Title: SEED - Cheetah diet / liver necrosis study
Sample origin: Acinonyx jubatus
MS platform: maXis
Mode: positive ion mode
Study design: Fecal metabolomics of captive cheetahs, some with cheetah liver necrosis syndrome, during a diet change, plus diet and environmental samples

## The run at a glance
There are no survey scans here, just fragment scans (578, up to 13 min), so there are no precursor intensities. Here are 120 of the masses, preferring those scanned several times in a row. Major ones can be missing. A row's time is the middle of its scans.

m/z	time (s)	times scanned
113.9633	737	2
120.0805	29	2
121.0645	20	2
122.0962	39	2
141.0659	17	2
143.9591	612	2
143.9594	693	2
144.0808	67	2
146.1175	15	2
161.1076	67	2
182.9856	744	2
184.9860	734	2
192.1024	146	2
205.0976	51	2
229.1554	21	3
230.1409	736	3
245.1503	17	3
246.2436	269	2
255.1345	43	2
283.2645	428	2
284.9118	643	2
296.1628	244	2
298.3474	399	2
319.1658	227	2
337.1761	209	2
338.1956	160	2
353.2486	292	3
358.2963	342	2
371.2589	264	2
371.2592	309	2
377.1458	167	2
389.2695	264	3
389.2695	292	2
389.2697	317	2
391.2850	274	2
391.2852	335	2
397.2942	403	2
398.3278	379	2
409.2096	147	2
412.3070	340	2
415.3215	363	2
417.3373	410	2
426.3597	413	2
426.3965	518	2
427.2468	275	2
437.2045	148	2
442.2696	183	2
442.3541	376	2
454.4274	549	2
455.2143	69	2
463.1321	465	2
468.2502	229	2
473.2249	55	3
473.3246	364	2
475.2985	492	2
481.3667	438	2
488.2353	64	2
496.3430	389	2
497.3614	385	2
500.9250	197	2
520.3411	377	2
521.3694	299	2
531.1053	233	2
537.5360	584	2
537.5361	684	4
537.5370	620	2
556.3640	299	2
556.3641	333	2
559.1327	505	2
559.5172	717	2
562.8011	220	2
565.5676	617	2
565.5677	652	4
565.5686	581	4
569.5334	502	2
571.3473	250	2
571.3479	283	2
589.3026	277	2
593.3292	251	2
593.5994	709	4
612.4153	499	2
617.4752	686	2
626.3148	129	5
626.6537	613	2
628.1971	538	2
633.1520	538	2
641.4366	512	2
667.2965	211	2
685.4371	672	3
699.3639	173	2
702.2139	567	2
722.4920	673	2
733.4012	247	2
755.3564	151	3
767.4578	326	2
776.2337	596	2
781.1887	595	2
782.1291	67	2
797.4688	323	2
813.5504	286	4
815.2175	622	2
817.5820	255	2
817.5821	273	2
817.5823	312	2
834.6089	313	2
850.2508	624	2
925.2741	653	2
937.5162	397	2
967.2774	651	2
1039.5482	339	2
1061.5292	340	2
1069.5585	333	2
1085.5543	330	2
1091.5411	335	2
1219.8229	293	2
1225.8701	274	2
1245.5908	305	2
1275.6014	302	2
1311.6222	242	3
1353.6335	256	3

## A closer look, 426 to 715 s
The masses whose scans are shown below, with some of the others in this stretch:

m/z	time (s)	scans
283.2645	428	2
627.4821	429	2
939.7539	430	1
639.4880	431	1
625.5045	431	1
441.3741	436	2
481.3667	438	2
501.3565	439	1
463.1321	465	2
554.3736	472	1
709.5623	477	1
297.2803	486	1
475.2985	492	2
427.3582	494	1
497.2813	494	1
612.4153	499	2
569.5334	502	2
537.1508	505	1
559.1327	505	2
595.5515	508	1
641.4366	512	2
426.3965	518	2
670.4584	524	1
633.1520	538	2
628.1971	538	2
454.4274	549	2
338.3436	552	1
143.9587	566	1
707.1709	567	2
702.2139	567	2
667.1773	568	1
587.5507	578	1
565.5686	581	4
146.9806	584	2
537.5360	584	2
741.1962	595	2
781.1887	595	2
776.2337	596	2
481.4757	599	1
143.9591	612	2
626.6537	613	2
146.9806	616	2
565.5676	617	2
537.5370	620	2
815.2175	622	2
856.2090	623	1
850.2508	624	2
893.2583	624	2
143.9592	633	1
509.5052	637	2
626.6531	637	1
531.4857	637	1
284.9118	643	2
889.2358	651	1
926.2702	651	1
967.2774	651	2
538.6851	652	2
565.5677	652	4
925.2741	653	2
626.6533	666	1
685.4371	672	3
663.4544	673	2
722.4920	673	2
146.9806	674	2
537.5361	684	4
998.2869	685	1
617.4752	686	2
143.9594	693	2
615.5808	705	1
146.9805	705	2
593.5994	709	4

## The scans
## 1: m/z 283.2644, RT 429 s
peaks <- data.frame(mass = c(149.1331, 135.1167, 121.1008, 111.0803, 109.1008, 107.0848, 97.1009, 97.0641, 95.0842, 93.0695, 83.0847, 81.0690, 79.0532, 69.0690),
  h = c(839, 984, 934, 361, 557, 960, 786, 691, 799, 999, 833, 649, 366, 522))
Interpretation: C18H35O2+; most likely C18H34O2 as [M+H]+. No structure assigned. Class: Fatty Acyls.
Peaks: 149.1331 C11H17+ | 135.1167 C10H15+ | 121.1008 C9H13+ | 111.0803 C7H11O+ (loss of C11H24O) | 109.1008 C8H13+ (loss of C10H22O2) | 107.0848 C8H11+ | 97.1009 C7H13+ (loss of C11H22O2) | 97.0641 C6H9O+ (loss of C12H26O) | 93.0695 C7H9+ | 83.0847 C6H11+ | 81.0690 C6H9+ | 69.0690 C5H9+

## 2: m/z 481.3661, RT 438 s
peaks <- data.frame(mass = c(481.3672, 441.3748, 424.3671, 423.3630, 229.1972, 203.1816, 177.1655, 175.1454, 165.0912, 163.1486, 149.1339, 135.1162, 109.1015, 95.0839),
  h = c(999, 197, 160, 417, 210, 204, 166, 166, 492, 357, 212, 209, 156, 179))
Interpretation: C30H50NaO3+; most likely C30H50O3 as [M+Na]+. No structure assigned.
Peaks: 481.3672 C30H50NaO3+ precursor | 441.3748 C30H49O2+ (loss of HNaO) | 423.3630 C30H47O+ | 165.0912 C10H13O2+ | 163.1486 C12H19+ | 135.1162 C10H15+ | 109.1015 C8H13+

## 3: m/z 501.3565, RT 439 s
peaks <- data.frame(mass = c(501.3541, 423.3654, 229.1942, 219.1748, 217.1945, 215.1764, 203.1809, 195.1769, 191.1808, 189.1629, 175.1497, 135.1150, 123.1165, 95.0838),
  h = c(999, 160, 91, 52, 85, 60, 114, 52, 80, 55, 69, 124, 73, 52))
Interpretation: Tentative composition C29H50NaO5+. A better scan would help confirm this.
Ranked candidates for C29H50O5 [M+Na]+: 0.21 CC(=O)OC1CCC2(C)C3CCC4(C)C(C(C)CCCC(C)C)CCC4C3CC(O)C2(O)C1O | 0.04 CCCCCCCCCCCCC(=O)CC1OC2OC3(C)CCC4C(C)CCC(C1C)C24OO3 | 0.03 CC(C)CCCC(C)C1CCC2C3CC(O)C4(O)CC(OCC(=O)O)CCC4(C)C3CCC12C | 0.72 not listed
Peaks: 501.3541 C29H50NaO5+ precursor | 229.1942 C17H25+ | 219.1748 C15H23O+ | 217.1945 C16H25+ | 189.1629 C14H21+ | 123.1165 C9H15+

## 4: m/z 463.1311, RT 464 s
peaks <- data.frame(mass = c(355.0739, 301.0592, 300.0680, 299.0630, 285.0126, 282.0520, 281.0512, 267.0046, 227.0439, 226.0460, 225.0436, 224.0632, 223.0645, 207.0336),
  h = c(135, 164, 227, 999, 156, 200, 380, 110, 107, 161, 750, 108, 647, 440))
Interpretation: Formula: undetermined. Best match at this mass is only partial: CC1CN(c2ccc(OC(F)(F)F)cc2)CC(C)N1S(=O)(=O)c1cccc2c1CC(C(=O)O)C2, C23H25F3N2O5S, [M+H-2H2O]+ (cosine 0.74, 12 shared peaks).

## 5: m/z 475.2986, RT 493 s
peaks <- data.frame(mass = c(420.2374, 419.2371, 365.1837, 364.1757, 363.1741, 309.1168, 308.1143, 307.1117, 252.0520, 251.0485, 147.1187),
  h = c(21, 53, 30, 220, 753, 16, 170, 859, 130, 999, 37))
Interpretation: Ion formula C28H44O4P+; adduct and structure open. A better scan would help confirm this.

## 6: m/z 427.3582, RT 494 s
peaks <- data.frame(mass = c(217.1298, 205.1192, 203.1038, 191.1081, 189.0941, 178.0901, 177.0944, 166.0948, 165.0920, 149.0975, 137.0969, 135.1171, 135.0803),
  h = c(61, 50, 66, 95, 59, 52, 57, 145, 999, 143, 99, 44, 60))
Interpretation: Ion formula C29H47O2+; adduct and structure open. A better scan would help confirm this.

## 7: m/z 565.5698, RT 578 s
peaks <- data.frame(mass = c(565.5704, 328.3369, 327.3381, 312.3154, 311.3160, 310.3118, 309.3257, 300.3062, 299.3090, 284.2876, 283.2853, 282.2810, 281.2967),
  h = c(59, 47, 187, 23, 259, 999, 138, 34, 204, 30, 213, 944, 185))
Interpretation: Tentative composition C36H73N2O2+. The call may need more than this one scan.

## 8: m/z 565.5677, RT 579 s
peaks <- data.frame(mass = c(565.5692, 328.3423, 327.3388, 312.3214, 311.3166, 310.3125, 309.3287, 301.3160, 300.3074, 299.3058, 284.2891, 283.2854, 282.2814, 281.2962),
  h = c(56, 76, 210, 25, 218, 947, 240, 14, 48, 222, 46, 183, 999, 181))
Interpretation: Tentative composition C36H73N2O2+. The call may need more than this one scan.

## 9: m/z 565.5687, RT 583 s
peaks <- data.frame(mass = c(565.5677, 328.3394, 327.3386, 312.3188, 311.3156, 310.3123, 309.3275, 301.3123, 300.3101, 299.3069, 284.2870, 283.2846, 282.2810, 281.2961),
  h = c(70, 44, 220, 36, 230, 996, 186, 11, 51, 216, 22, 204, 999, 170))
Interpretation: Tentative composition C36H73N2O2+. The call may need more than this one scan.

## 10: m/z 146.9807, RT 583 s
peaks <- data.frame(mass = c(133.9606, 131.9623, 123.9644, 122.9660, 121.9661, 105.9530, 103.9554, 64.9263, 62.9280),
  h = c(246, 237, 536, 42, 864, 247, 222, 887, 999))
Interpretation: Reads as inorganic or metal-containing ion.

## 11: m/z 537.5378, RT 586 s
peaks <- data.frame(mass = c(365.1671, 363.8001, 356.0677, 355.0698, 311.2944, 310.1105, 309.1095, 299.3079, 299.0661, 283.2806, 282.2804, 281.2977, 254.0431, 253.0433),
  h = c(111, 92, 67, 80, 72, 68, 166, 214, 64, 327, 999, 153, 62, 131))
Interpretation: [M+H]+ of C34H68N2O2; a weak lead is N-[2-(hexadecanoylamino)ethyl]hexadecanamide, CCCCCCCCCCCCCCCC(=O)NCCNC(=O)CCCCCCCCCCCCCCC or something close to it.

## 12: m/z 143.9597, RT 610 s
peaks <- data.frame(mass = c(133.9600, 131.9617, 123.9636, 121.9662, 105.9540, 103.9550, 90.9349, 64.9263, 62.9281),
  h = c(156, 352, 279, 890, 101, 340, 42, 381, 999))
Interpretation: Reads as inorganic or metal-containing ion.

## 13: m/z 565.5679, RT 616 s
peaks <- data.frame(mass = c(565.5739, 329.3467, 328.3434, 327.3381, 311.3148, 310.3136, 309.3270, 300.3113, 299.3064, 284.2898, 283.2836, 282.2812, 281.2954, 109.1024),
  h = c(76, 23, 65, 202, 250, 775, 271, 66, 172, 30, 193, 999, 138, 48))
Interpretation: Tentative composition C36H73N2O2+. The call may need more than this one scan.

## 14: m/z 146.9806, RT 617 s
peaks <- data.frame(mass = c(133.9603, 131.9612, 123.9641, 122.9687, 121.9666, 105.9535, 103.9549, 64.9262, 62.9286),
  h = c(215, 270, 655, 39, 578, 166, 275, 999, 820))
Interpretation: Reads as inorganic or metal-containing ion.

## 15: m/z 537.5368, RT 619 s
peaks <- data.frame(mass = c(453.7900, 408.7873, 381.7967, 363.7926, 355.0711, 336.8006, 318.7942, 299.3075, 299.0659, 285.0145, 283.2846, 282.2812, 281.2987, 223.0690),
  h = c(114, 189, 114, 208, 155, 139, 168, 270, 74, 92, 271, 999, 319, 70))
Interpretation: Tentative composition C34H69N2O2+.

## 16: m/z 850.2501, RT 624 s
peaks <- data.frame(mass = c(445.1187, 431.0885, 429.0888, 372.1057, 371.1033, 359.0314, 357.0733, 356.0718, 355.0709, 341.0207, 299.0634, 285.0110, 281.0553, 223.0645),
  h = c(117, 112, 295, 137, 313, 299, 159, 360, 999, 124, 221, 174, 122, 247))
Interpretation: Reads as siloxane background ion.

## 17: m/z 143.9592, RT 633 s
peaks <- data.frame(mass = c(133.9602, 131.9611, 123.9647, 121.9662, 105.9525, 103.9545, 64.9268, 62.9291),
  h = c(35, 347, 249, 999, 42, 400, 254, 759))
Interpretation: Reads as inorganic or metal-containing ion.

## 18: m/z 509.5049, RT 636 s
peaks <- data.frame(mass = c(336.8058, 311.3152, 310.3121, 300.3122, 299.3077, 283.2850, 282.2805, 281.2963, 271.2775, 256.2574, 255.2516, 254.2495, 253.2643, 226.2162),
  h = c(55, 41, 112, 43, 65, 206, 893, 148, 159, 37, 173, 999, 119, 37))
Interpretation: Ion formula C32H65N2O2+; adduct and structure open. A better scan would help confirm this.

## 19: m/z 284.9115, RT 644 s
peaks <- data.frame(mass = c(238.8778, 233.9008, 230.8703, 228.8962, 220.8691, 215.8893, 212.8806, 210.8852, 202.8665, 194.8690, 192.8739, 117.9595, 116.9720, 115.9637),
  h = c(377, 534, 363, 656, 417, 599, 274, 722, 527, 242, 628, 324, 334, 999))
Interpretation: Reads as inorganic or metal-containing ion.

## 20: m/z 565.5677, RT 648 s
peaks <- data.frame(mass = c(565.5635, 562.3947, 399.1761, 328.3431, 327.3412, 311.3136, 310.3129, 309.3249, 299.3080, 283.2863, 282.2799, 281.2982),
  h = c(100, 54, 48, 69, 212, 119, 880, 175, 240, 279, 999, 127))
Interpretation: Tentative composition C36H73N2O2+. A better scan would help confirm this.

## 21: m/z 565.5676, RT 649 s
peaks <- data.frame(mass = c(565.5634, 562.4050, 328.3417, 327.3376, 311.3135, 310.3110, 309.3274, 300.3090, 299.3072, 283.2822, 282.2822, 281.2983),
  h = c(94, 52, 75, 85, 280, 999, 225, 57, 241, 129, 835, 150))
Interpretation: [M+H]+ of C36H72N2O2; a weak lead is N-[2-(hexadecanoylamino)ethyl]octadecanamide, CCCCCCCCCCCCCCCCCC(=O)NCCNC(=O)CCCCCCCCCCCCCCC or something close to it. A better scan would help confirm this.
Peaks: 565.5634 C36H73N2O2+ precursor | 327.3376 C20H43N2O+ | 310.3110 C20H40NO+ | 309.3274 C20H41N2+ | 299.3072 C18H39N2O+

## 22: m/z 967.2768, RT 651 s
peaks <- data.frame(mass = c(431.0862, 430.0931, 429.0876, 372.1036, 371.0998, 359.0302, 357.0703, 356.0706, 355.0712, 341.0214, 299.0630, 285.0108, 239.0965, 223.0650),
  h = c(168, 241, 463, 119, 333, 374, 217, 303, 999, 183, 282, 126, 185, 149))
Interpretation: Reads as siloxane background ion.

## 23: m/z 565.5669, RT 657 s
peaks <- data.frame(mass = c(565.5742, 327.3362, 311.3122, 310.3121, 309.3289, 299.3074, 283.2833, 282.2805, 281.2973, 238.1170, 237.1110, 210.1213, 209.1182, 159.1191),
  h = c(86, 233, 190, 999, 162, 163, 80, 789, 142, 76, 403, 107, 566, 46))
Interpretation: [M+H]+ of C36H72N2O2; probably N-[2-(hexadecanoylamino)ethyl]octadecanamide, CCCCCCCCCCCCCCCCCC(=O)NCCNC(=O)CCCCCCCCCCCCCCC or a near isomer. Class: Fatty Acyls.
Peaks: 327.3362 C20H43N2O+ | 310.3121 C20H40NO+ | 282.2805 C18H36NO+

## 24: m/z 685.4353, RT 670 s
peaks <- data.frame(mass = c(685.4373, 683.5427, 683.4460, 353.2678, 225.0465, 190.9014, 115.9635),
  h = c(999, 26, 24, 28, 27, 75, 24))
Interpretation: Reads as siloxane background ion. A better scan would help confirm this.

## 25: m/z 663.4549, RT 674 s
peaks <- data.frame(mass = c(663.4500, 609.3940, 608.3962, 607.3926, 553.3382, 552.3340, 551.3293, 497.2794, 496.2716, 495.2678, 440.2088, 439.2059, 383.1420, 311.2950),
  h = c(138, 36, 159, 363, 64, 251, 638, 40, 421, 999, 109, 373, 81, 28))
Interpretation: C42H63O4P, seen as [M+H]+. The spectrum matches Tris(2,4-di-tert-butylphenyl)phosphate, CC(C)(C)c1ccc(OP(=O)(Oc2ccc(C(C)(C)C)cc2C(C)(C)C)Oc2ccc(C(C)(C)C)cc2C(C)(C)C)c(C(C)(C)C)c1 (MSI level 2). A positional isomer or stereoisomer could give the same spectrum.
Peaks: 663.4500 C42H64O4P+ precursor | 607.3926 C38H56O4P+ (loss of C4H8) | 551.3293 C34H48O4P+ (loss of C8H16) | 495.2678 C30H40O4P+ (loss of C12H24) | 383.1420 C22H24O4P+

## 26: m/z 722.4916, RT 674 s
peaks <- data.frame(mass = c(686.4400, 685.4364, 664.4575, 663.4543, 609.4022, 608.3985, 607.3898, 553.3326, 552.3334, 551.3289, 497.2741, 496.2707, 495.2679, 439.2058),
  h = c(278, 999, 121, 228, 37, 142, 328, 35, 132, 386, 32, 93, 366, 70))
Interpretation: Formula: undetermined. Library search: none.

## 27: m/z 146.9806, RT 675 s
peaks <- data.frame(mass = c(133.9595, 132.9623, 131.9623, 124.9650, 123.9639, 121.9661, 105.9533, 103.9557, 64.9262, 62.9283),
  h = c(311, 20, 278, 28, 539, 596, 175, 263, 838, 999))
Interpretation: Reads as inorganic or metal-containing ion.

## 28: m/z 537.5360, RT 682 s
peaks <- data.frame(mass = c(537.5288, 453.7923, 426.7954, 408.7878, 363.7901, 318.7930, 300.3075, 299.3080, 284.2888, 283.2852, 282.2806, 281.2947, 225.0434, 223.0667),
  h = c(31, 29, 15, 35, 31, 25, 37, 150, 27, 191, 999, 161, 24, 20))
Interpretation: [M+H]+ of C34H68N2O2; a weak lead is N-[2-(hexadecanoylamino)ethyl]hexadecanamide, CCCCCCCCCCCCCCCC(=O)NCCNC(=O)CCCCCCCCCCCCCCC or something close to it. Class: Fatty Acyls.
Peaks: 282.2806 C18H36NO+ | 281.2947 C18H37N2+

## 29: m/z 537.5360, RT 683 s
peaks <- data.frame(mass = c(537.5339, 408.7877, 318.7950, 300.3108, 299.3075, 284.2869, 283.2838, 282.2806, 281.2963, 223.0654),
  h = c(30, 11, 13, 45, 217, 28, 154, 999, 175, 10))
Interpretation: [M+H]+ of C34H68N2O2; a weak lead is N-[2-(hexadecanoylamino)ethyl]hexadecanamide, CCCCCCCCCCCCCCCC(=O)NCCNC(=O)CCCCCCCCCCCCCCC or something close to it. A better scan would help confirm this.
Peaks: 537.5339 C34H69N2O2+ precursor | 282.2806 C18H36NO+ | 281.2963 C18H37N2+

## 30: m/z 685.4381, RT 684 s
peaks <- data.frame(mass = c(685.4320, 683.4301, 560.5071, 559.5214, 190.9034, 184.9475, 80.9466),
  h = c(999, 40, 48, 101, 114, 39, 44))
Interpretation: Elutes with scan 25, and the two masses fit one molecule, C42H63O4P, as [M+H]+ there and [M+Na]+ here. The ion is then C42H63NaO4P+.

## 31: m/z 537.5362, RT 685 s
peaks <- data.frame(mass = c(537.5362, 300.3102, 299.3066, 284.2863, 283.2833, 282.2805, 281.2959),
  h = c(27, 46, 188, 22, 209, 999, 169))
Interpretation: [M+H]+ of C34H68N2O2; a weak lead is N-[2-(hexadecanoylamino)ethyl]hexadecanamide, CCCCCCCCCCCCCCCC(=O)NCCNC(=O)CCCCCCCCCCCCCCC or something close to it. Class: Fatty Acyls.
Peaks: 537.5362 C34H69N2O2+ precursor | 299.3066 C18H39N2O+ | 282.2805 C18H36NO+ | 281.2959 C18H37N2+

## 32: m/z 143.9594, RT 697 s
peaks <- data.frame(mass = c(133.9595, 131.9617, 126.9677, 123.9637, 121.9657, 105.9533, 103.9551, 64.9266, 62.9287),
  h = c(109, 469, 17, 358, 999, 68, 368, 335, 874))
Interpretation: Reads as inorganic or metal-containing ion.

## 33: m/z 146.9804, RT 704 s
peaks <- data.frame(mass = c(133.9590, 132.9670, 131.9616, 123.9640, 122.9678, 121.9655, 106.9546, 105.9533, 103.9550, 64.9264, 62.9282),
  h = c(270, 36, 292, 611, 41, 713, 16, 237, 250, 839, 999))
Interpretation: Reads as inorganic or metal-containing ion.

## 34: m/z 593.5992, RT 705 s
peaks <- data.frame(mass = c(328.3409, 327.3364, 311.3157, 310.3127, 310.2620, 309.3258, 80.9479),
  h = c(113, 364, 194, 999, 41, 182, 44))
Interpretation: Tentative composition C38H77N2O2+. The call may need more than this one scan.

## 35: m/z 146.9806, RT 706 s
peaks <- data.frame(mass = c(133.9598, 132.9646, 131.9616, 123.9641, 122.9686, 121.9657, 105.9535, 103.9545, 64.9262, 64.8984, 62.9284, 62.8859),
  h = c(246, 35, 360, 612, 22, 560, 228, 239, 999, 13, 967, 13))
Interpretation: Reads as inorganic or metal-containing ion.

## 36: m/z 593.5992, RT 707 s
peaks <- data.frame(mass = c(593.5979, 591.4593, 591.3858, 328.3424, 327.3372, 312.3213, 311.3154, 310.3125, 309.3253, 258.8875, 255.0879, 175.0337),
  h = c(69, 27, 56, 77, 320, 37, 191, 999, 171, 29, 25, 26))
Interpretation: Tentative composition C38H77N2O2+. The call may need more than this one scan.

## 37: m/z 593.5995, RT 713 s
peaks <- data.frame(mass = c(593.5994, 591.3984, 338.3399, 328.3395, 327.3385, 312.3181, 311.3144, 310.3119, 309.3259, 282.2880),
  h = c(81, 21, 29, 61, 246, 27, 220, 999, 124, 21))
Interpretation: [M+H]+ of C38H76N2O2; probably CCCCCCCCCCCCCCCCCC(=O)NCCNC(=O)CCCCCCCCCCCCCCCCC or a near isomer. Class: Fatty Acyls.
Peaks: 593.5994 C38H77N2O2+ precursor | 327.3385 C20H43N2O+ | 310.3119 C20H40NO+ | 309.3259 C20H41N2+

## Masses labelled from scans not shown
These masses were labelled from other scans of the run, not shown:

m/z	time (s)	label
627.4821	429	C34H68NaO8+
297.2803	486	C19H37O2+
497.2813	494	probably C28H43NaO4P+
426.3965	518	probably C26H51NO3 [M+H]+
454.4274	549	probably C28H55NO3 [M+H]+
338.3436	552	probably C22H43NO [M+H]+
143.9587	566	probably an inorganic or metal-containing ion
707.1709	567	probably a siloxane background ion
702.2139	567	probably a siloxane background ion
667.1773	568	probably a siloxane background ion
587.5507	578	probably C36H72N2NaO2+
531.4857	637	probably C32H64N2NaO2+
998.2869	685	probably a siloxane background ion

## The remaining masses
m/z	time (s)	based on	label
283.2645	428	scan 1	probably C18H34O2 [M+H]+
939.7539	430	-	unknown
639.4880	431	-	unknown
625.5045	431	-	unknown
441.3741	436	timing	probably [M+H-H2O]+ of the molecule that gives 481.3667 (C30H50O3)
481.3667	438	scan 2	probably C30H50O3 [M+Na]+
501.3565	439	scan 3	tentatively C29H50NaO5+
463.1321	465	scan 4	unknown
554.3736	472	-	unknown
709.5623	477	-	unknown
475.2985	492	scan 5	probably C28H44O4P+
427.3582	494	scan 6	probably C29H47O2+
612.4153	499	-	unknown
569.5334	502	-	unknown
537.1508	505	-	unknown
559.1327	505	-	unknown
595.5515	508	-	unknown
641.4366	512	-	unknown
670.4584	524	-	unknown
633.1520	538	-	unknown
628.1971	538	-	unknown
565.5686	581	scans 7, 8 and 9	tentatively C36H73N2O2+
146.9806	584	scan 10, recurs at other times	probably an inorganic or metal-containing ion (perhaps background, or a peak's tail)
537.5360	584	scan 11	tentatively N-[2-(hexadecanoylamino)ethyl]hexadecanamide or an isomer, C34H68N2O2 [M+H]+, usually a lab contaminant
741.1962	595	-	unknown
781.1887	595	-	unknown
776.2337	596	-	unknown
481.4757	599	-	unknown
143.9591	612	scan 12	probably an inorganic or metal-containing ion
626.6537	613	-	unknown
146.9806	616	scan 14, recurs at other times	probably an inorganic or metal-containing ion (perhaps background, or a peak's tail)
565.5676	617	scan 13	tentatively C36H73N2O2+
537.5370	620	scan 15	tentatively C34H69N2O2+
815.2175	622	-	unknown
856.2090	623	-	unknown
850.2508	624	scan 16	probably a siloxane background ion
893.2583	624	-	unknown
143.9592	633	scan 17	probably an inorganic or metal-containing ion
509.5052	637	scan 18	probably C32H65N2O2+
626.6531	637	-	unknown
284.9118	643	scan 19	probably an inorganic or metal-containing ion
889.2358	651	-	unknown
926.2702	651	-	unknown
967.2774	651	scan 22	probably a siloxane background ion
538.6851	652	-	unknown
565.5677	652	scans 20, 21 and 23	likely N-[2-(hexadecanoylamino)ethyl]octadecanamide or an isomer, C36H72N2O2 [M+H]+, usually a lab contaminant
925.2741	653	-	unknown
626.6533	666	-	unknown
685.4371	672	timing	probably [M+Na]+ of the molecule that gives 663.4544 (putatively Tris(2,4-di-tert-butylphenyl)phosphate), usually a lab contaminant
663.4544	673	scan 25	putatively Tris(2,4-di-tert-butylphenyl)phosphate, C42H63O4P [M+H]+, usually a lab contaminant
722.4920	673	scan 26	unknown
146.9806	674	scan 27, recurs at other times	probably an inorganic or metal-containing ion (perhaps background, or a peak's tail)
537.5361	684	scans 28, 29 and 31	tentatively N-[2-(hexadecanoylamino)ethyl]hexadecanamide or an isomer, C34H68N2O2 [M+H]+, usually a lab contaminant
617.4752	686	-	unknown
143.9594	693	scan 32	probably an inorganic or metal-containing ion
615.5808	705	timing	probably [M+Na]+ of the molecule that gives 593.5994 (C38H76N2O2), usually a lab contaminant
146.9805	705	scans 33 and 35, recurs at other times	probably an inorganic or metal-containing ion (perhaps background, or a peak's tail)
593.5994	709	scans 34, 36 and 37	likely CCCCCCCCCCCCCCCCCC(=O)NCCNC(=O)CCCCCCCCCCCCCCCCC or an isomer, C38H76N2O2 [M+H]+, usually a lab contaminant

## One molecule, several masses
- At 438 s, 2 masses probably come from one molecule, C30H50O3: 481.3667 [M+Na]+ and 441.3741 [M+H-H2O]+.
- At 673 s, 2 masses probably come from one molecule, putatively Tris(2,4-di-tert-butylphenyl)phosphate (C42H63O4P), usually a lab contaminant: 663.4544 [M+H]+ and 685.4371 [M+Na]+.
- At 709 s, 2 masses probably come from one molecule, likely CCCCCCCCCCCCCCCCCC(=O)NCCNC(=O)CCCCCCCCCCCCCCCCC or an isomer (C38H76N2O2), usually a lab contaminant: 593.5994 [M+H]+ and 615.5808 [M+Na]+.